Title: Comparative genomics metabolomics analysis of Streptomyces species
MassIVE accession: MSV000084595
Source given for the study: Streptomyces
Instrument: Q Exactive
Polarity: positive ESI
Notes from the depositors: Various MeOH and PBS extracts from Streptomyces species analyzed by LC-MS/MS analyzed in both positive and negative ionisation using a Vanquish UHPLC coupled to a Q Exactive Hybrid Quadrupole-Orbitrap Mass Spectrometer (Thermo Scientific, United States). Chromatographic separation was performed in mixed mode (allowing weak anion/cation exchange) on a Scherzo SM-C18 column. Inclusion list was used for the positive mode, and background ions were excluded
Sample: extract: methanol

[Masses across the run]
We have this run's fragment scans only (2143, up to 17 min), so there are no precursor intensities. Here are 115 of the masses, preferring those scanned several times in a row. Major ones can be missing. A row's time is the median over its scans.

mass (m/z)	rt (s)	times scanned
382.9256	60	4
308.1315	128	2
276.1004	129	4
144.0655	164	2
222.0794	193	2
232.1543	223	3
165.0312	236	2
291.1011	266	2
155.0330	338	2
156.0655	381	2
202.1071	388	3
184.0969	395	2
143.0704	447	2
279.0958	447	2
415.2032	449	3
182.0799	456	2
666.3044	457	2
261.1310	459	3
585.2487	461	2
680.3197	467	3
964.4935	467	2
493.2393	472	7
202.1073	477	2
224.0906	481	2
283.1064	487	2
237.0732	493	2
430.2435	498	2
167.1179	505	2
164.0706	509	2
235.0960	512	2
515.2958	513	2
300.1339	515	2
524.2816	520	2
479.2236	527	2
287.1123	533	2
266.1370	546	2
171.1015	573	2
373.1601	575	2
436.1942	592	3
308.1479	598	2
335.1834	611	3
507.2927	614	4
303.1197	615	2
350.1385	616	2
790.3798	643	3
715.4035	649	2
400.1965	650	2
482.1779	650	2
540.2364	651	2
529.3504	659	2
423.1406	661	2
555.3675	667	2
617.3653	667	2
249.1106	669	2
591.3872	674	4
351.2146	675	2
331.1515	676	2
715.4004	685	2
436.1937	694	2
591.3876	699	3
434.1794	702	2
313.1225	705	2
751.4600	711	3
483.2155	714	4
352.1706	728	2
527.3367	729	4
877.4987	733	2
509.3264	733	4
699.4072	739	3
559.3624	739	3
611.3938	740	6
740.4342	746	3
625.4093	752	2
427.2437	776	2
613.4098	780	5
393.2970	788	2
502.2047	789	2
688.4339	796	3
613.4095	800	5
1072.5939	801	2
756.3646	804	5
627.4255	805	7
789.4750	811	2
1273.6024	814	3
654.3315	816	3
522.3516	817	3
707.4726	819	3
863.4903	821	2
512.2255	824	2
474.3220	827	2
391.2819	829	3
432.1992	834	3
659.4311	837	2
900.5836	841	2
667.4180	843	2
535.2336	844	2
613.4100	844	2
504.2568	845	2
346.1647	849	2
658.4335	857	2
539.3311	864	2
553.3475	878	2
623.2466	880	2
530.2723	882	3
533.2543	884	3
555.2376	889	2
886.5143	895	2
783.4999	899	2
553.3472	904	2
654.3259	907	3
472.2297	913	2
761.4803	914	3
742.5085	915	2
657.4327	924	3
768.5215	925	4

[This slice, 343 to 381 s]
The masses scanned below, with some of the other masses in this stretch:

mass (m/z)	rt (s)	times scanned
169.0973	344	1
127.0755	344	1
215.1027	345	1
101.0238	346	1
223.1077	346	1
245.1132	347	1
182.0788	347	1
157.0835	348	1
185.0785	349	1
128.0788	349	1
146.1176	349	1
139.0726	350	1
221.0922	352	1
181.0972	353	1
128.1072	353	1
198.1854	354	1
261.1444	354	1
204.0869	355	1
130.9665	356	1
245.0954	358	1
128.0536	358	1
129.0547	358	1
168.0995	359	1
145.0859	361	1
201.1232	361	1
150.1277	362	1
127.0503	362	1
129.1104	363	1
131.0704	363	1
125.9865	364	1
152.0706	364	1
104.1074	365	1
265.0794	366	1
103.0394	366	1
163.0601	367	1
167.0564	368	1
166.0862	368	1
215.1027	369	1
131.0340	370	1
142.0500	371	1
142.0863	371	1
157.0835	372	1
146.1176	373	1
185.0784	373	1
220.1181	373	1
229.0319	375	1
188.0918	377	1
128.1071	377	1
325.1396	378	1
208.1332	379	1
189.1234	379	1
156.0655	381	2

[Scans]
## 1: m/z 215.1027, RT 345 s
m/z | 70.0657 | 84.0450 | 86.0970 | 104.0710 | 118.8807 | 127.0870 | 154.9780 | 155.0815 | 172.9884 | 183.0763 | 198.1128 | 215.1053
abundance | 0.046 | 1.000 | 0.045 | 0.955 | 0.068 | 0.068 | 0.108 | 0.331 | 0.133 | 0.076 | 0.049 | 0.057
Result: Ion C9H15N2O4+, likely [M+H]+ of C9H14N2O4; structure open. Class: Carboxylic acids and derivatives.
Ranked candidates for C9H14N2O4 [M+H]+: 18% COC(=O)C(C)NC(=O)C1CCC(=O)N1 | 82% none of these
Peak assignments: 215.1053 = C9H15N2O4+ (precursor) | 183.0763 = C8H11N2O3+ loss of CH4O | 155.0815 = C7H11N2O2+ loss of C2H4O2 | 127.0870 = C6H11N2O+ loss of C3H4O3 | 104.0710 = C4H10NO2+ | 86.0970 = C5H12N+ | 84.0450 = C4H6NO+ | 70.0657 = C4H8N+

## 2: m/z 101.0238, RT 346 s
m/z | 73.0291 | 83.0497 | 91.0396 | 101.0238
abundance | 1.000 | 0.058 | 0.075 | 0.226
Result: Precursor loses CO to 73.0291. Fragments with one fitting formula: 73.0291 C3H5O2+. Tentative formulas, best first: C4H5O3+ 0.26.

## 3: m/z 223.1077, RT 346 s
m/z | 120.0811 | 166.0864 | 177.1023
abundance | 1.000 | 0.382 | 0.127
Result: [M+H]+, C11H14N2O3, C(Cc1ccccc1)(NC(=O)CN)C(=O)O, Glycyl-L-phenylalanine [level 2]. Belongs to Organic acids and derivatives > Carboxylic acids and derivatives.
Peak assignments: 177.1023 = C10H13N2O+ loss of CH2O2 | 166.0864 = C9H12NO2+ from *NC(Cc1ccccc1)C(=O)O | 120.0811 = C8H10N+ phenylalanine immonium

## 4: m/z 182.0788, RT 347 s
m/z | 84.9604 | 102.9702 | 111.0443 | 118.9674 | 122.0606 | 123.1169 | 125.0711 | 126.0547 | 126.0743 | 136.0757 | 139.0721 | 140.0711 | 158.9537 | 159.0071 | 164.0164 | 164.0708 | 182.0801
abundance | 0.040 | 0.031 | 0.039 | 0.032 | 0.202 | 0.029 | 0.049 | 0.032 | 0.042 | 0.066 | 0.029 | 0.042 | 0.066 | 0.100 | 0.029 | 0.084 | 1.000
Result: The ion is C7H13NNaO3+. Another ion of the same compound would help confirm this.

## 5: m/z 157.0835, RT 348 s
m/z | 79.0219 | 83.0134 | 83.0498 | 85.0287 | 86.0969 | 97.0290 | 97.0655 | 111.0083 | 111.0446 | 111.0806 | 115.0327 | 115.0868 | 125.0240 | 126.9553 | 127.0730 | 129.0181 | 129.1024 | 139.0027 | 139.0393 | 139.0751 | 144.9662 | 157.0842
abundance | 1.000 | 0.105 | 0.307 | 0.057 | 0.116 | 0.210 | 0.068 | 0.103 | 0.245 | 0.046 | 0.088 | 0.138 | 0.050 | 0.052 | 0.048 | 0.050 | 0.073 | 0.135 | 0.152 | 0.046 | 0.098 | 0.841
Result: Fragments with one fitting formula: 115.0868 C5H11N2O+, 111.0446 C6H7O2+, 97.0290 C5H5O2+, 85.0287 C4H5O2+, 83.0498 C5H7O+, 83.0134 C4H3O2+.

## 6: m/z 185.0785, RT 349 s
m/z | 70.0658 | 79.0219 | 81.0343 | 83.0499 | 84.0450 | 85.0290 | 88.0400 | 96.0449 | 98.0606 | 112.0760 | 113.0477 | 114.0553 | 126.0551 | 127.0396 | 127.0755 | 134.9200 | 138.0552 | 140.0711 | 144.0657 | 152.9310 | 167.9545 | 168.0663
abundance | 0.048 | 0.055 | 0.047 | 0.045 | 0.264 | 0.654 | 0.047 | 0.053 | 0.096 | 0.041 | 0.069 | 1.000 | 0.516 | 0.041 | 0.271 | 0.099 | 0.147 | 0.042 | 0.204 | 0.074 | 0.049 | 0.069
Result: Fragments with one fitting formula: 144.0657 C6H10NO3+, 138.0552 C7H8NO2+, 126.0551 C6H8NO2+, 114.0553 C5H8NO2+.

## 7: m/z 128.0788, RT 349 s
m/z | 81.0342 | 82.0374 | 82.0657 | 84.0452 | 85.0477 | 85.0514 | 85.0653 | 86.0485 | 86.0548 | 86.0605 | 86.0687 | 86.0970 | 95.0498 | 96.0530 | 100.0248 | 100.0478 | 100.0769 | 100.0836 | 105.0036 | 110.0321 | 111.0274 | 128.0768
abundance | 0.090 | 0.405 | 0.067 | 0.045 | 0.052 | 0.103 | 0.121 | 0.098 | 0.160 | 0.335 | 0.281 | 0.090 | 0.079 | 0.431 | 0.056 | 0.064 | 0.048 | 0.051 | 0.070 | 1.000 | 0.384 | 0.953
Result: Tentative composition C7H11O2+. The selected precursor is its M+1 isotope peak.

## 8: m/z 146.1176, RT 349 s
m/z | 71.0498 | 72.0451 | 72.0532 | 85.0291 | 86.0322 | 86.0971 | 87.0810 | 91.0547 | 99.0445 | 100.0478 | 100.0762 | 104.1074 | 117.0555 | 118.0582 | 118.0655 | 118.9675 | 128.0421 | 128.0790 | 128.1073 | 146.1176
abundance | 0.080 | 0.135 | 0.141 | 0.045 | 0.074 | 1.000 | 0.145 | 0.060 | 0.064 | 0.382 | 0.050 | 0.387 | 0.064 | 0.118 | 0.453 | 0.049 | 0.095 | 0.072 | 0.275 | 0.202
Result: The ion is C7H16NO2+.
Peak assignments: 146.1176 = C7H16NO2+ (precursor) | 128.1073 = C7H14NO+ loss of H2O | 104.1074 = C5H14NO+ loss of C2H2O | 100.0762 = C5H10NO+ loss of C2H6O | 87.0810 = C5H11O+ loss of C2H5NO | 86.0971 = C5H12N+ loss of C2H4O2 | 72.0451 = C3H6NO+ loss of C4H10O | 71.0498 = C4H7O+ loss of C3H9NO

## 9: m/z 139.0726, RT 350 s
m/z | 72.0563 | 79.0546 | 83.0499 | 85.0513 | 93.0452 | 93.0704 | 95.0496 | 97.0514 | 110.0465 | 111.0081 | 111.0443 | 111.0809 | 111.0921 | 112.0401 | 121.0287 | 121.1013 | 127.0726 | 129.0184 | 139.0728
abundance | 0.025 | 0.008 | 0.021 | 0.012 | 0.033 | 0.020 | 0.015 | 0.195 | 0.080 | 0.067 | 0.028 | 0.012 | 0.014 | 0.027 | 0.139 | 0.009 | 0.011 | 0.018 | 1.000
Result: Tentative composition C4H7N6+. Possibly formed in the source.

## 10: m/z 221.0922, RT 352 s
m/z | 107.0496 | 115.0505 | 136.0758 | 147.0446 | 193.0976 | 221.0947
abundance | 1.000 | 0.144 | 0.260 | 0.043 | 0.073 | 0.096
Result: Likely O=C1CNC(=O)C(Cc2ccc(O)cc2)N1 or a close isomer (C11H12N2O3, [M+H]+). Class: Carboxylic acids and derivatives.
Peak assignments: 221.0947 = C11H13N2O3+ (precursor) | 193.0976 = C10H13N2O2+ loss of CO | 147.0446 = C9H7O2+ loss of C2H6N2O | 136.0758 = C8H10NO+ loss of C3H3NO2 | 115.0505 = C4H7N2O2+ | 107.0496 = C7H7O+

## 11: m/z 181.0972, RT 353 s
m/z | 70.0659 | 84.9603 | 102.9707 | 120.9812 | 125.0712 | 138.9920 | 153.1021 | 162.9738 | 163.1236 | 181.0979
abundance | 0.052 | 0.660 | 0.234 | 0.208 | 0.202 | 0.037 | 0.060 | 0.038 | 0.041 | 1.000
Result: The ion is C9H13N2O2+. This scan alone may not settle the call.

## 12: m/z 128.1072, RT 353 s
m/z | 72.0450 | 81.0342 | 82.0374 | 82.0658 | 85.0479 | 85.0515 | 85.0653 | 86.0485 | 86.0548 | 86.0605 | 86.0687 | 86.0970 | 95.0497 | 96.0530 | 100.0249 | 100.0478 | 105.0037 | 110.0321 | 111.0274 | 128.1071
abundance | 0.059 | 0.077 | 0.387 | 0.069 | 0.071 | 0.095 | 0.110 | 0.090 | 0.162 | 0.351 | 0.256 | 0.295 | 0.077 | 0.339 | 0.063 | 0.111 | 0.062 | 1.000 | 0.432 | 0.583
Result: Tentative composition C7H14NO+.

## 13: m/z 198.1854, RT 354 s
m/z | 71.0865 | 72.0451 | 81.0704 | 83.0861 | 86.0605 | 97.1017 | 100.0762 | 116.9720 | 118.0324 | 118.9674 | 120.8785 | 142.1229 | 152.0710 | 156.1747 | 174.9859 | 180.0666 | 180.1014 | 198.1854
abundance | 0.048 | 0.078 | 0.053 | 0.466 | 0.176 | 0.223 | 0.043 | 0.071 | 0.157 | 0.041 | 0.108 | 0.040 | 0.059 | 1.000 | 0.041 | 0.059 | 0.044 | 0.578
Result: Ion C12H24NO+, likely [M+H]+ of C12H23NO; structure open.
Peak assignments: 198.1854 = C12H24NO+ (precursor) | 156.1747 = C10H22N+ loss of C2H2O | 142.1229 = C8H16NO+ loss of C4H8 | 100.0762 = C5H10NO+ loss of C7H14 | 97.1017 = C7H13+ | 86.0605 = C4H8NO+ | 83.0861 = C6H11+ | 81.0704 = C6H9+ | 72.0451 = C3H6NO+ | 71.0865 = C5H11+

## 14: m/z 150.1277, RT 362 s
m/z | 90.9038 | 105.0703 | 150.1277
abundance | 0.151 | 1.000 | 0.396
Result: Tentative composition C10H16N+. This spectrum alone may not be enough to confirm it.
Peak assignments: 150.1277 = C10H16N+ (precursor) | 105.0703 = C8H9+ loss of C2H7N

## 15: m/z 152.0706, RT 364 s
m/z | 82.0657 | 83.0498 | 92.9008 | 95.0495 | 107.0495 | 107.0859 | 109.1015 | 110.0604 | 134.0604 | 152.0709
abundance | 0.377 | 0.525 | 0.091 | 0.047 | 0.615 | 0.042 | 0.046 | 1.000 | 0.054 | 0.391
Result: The ion is C8H10NO2+.
Peak assignments: 152.0709 = C8H10NO2+ (precursor) | 134.0604 = C8H8NO+ loss of H2O | 110.0604 = C6H8NO+ loss of C2H2O | 107.0495 = C7H7O+ loss of CH3NO | 95.0495 = C6H7O+ loss of C2H3NO | 83.0498 = C5H7O+ loss of C3H3NO | 82.0657 = C5H8N+ loss of C3H2O2

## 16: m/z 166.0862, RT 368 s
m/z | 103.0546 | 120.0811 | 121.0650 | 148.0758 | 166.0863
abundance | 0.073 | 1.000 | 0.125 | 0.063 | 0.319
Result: Neutral formula C9H11NO2 ([M+H]+); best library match Phenylalanine, SMILES NC(Cc1ccccc1)C(=O)O. Compound class: Organic acids and derivatives / Carboxylic acids and derivatives.
Peak assignments: 166.0863 = C9H12NO2+ (precursor) | 120.0811 = C8H10N+ loss of CH2O2 | 103.0546 = C8H7+ loss of CH5NO2

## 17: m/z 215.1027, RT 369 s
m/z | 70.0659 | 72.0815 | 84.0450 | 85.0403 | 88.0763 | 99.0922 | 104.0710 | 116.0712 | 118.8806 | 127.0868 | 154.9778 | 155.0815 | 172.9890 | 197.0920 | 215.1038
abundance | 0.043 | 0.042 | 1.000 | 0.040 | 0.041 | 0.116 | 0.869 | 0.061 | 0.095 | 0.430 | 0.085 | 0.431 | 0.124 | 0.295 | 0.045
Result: Ion C9H15N2O4+, likely [M+H]+ of C9H14N2O4; structure open. Class: Carboxylic acids and derivatives.
Ranked candidates for C9H14N2O4 [M+H]+: 18% COC(=O)C(C)NC(=O)C1CCC(=O)N1 | 82% none of these
Peak assignments: 215.1038 = C9H15N2O4+ (precursor) | 197.0920 = C9H13N2O3+ loss of H2O | 155.0815 = C7H11N2O2+ loss of C2H4O2 | 127.0868 = C6H11N2O+ loss of C3H4O3 | 116.0712 = C5H10NO2+ loss of C4H5NO2 | 104.0710 = C4H10NO2+ | 99.0922 = C5H11N2+ | 88.0763 = C4H10NO+ | 85.0403 = C3H5N2O+ | 84.0450 = C4H6NO+ | 72.0815 = C4H10N+ | 70.0659 = C4H8N+

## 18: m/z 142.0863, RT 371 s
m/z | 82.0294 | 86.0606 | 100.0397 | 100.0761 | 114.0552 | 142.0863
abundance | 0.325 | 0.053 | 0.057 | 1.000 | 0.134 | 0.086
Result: The ion is C7H12NO2+.
Peak assignments: 142.0863 = C7H12NO2+ (precursor) | 114.0552 = C5H8NO2+ loss of C2H4 | 100.0761 = C5H10NO+ loss of C2H2O | 100.0397 = C4H6NO2+ loss of C3H6 | 86.0606 = C4H8NO+ loss of C3H4O | 82.0294 = C4H4NO+ loss of C3H8O

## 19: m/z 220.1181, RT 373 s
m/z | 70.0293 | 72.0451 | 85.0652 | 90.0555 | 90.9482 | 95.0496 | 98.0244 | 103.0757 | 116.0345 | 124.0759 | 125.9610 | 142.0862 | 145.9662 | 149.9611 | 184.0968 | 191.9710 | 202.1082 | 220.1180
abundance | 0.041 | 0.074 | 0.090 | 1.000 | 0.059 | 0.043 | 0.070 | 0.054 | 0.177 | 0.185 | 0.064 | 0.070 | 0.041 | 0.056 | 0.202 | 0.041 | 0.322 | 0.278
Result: [M+H]+ of pantothenic acid (C9H17NO5); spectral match. OC(C(=O)NCCC(=O)O)C(C)(C)CO. Compound class: Organic oxygen compounds > Organooxygen compounds.
Peak assignments: 220.1180 = C9H18NO5+ (precursor) | 202.1082 = C9H16NO4+ loss of H2O | 184.0968 = C9H14NO3+ loss of 2 H2O | 142.0862 = C7H12NO2+ loss of C2H6O3 | 124.0759 = C7H10NO+ | 116.0345 = C4H6NO3+ from *C(=O)NCCC(=O)O | 103.0757 = C5H11O2+ from *C(O)C(C)(C)CO | 98.0244 = C4H4NO2+ | 95.0496 = C6H7O+ | 90.0555 = C3H8NO2+ | 85.0652 = C5H9O+ | 72.0451 = C3H6NO+ | 70.0293 = C3H4NO+

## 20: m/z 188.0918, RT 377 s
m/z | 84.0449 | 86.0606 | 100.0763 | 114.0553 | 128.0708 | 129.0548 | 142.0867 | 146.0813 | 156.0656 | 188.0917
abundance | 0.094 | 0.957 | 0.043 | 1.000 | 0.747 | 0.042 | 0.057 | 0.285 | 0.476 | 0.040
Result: Ion C8H14NO4+, likely [M+H]+ of C8H13NO4; structure open.
Ranked candidates for C8H13NO4 [M+H]+: 9% methyl (2S,4R)-1-acetyl-4-hydroxypyrrolidine-2-carboxylate, COC(=O)C1CC(O)CN1C(C)=O | 6% methyl (Z)-2-acetamido-4-methoxybut-2-enoate, COCC=C(NC(C)=O)C(=O)OC | 85% none of these
Peak assignments: 188.0917 = C8H14NO4+ (precursor) | 156.0656 = C7H10NO3+ loss of CH4O | 146.0813 = C6H12NO3+ loss of C2H2O | 142.0867 = C7H12NO2+ loss of CH2O2 | 129.0548 = C6H9O3+ loss of C2H5NO | 128.0708 = C6H10NO2+ loss of C2H4O2 | 114.0553 = C5H8NO2+ loss of C3H6O2 | 100.0763 = C5H10NO+ loss of C3H4O3 | 86.0606 = C4H8NO+ | 84.0449 = C4H6NO+

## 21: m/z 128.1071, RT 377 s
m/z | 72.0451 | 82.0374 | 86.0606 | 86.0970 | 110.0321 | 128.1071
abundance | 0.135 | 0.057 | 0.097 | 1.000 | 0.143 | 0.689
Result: The ion is C7H14NO+.
Peak assignments: 128.1071 = C7H14NO+ (precursor) | 86.0970 = C5H12N+ loss of C2H2O | 86.0606 = C4H8NO+ loss of C3H6 | 72.0451 = C3H6NO+ loss of C4H8

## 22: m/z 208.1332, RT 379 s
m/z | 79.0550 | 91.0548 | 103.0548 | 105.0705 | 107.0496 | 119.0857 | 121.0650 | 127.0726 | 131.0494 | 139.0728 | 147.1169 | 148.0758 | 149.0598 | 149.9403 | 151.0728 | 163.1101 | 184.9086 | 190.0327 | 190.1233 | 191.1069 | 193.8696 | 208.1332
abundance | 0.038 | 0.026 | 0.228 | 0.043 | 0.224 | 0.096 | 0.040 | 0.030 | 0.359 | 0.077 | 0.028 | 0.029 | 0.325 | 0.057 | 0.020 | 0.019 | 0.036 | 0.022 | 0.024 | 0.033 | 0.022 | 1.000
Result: The ion is C12H18NO2+.
Peak assignments: 208.1332 = C12H18NO2+ (precursor) | 191.1069 = C12H15O2+ loss of NH3 | 190.1233 = C12H16NO+ loss of H2O | 149.0598 = C9H9O2+ loss of C3H9N | 148.0758 = C9H10NO+ loss of C3H8O | 147.1169 = C11H15+ loss of CH3NO2 | 131.0494 = C9H7O+ | 121.0650 = C8H9O+ loss of C4H9NO | 119.0857 = C9H11+ loss of C3H7NO2 | 107.0496 = C7H7O+ | 105.0705 = C8H9+ | 103.0548 = C8H7+ | 91.0548 = C7H7+ | 79.0550 = C6H7+

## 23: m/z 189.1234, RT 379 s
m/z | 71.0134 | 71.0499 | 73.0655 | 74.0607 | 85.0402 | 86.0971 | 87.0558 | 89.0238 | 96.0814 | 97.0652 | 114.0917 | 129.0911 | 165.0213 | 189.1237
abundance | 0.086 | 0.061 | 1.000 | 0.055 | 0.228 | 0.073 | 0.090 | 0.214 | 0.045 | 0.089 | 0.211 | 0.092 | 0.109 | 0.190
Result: The ion is C8H17N2O3+.
Peak assignments: 189.1237 = C8H17N2O3+ (precursor) | 129.0911 = C7H13O2+ loss of CH4N2O | 114.0917 = C6H12NO+ loss of C2H5NO2 | 97.0652 = C6H9O+ loss of C2H8N2O2 | 96.0814 = C6H10N+ loss of C2H7NO3 | 89.0238 = C3H5O3+ | 87.0558 = C3H7N2O+ | 86.0971 = C5H12N+ | 85.0402 = C3H5N2O+ | 74.0607 = C3H8NO+ | 73.0655 = C4H9O+ | 71.0499 = C4H7O+ | 71.0134 = C3H3O2+

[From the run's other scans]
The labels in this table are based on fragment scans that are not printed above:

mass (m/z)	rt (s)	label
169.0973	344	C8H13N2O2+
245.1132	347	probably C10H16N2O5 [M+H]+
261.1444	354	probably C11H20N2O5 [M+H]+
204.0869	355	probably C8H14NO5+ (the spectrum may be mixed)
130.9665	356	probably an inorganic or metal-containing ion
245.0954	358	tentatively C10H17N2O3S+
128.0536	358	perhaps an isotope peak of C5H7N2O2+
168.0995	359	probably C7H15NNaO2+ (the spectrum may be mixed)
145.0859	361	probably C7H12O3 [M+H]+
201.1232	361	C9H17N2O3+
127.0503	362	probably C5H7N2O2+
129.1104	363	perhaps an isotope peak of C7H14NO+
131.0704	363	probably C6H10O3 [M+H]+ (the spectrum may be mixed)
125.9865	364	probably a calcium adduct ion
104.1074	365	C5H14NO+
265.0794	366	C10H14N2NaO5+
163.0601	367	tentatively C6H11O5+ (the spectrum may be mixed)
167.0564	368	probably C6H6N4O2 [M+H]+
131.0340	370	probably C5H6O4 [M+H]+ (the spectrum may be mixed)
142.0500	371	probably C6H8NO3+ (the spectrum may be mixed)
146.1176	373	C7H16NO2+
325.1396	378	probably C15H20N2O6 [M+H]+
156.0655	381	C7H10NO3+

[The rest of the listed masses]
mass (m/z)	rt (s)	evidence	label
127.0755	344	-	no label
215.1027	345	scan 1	probably C9H14N2O4 [M+H]+
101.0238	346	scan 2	no label
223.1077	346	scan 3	putatively Glycyl-L-phenylalanine, C11H14N2O3 [M+H]+
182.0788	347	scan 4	probably C7H13NNaO3+
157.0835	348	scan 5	no label
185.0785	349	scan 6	no label
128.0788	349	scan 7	perhaps an isotope peak of C7H11O2+
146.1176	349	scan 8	C7H16NO2+
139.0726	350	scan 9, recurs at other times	tentatively C4H7N6+ (perhaps background, or a peak's tail)
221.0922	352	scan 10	likely O=C1CNC(=O)C(Cc2ccc(O)cc2)N1 or an isomer, C11H12N2O3 [M+H]+
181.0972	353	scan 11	probably C9H13N2O2+
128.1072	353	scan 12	tentatively C7H14NO+
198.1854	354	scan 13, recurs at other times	probably C12H23NO [M+H]+ (perhaps background, or a peak's tail)
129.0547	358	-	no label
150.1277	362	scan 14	tentatively C10H16N+
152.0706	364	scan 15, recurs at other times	C8H10NO2+ (perhaps background, or a peak's tail)
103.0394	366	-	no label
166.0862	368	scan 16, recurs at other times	putatively Phenylalanine, C9H11NO2 [M+H]+ (perhaps background, or a peak's tail)
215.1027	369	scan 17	probably C9H14N2O4 [M+H]+
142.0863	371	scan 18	C7H12NO2+
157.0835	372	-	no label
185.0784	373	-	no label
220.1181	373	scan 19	putatively pantothenic acid, C9H17NO5 [M+H]+
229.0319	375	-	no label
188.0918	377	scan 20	probably C8H13NO4 [M+H]+
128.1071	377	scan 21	C7H14NO+
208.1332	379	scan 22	C12H18NO2+
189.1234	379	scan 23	C8H17N2O3+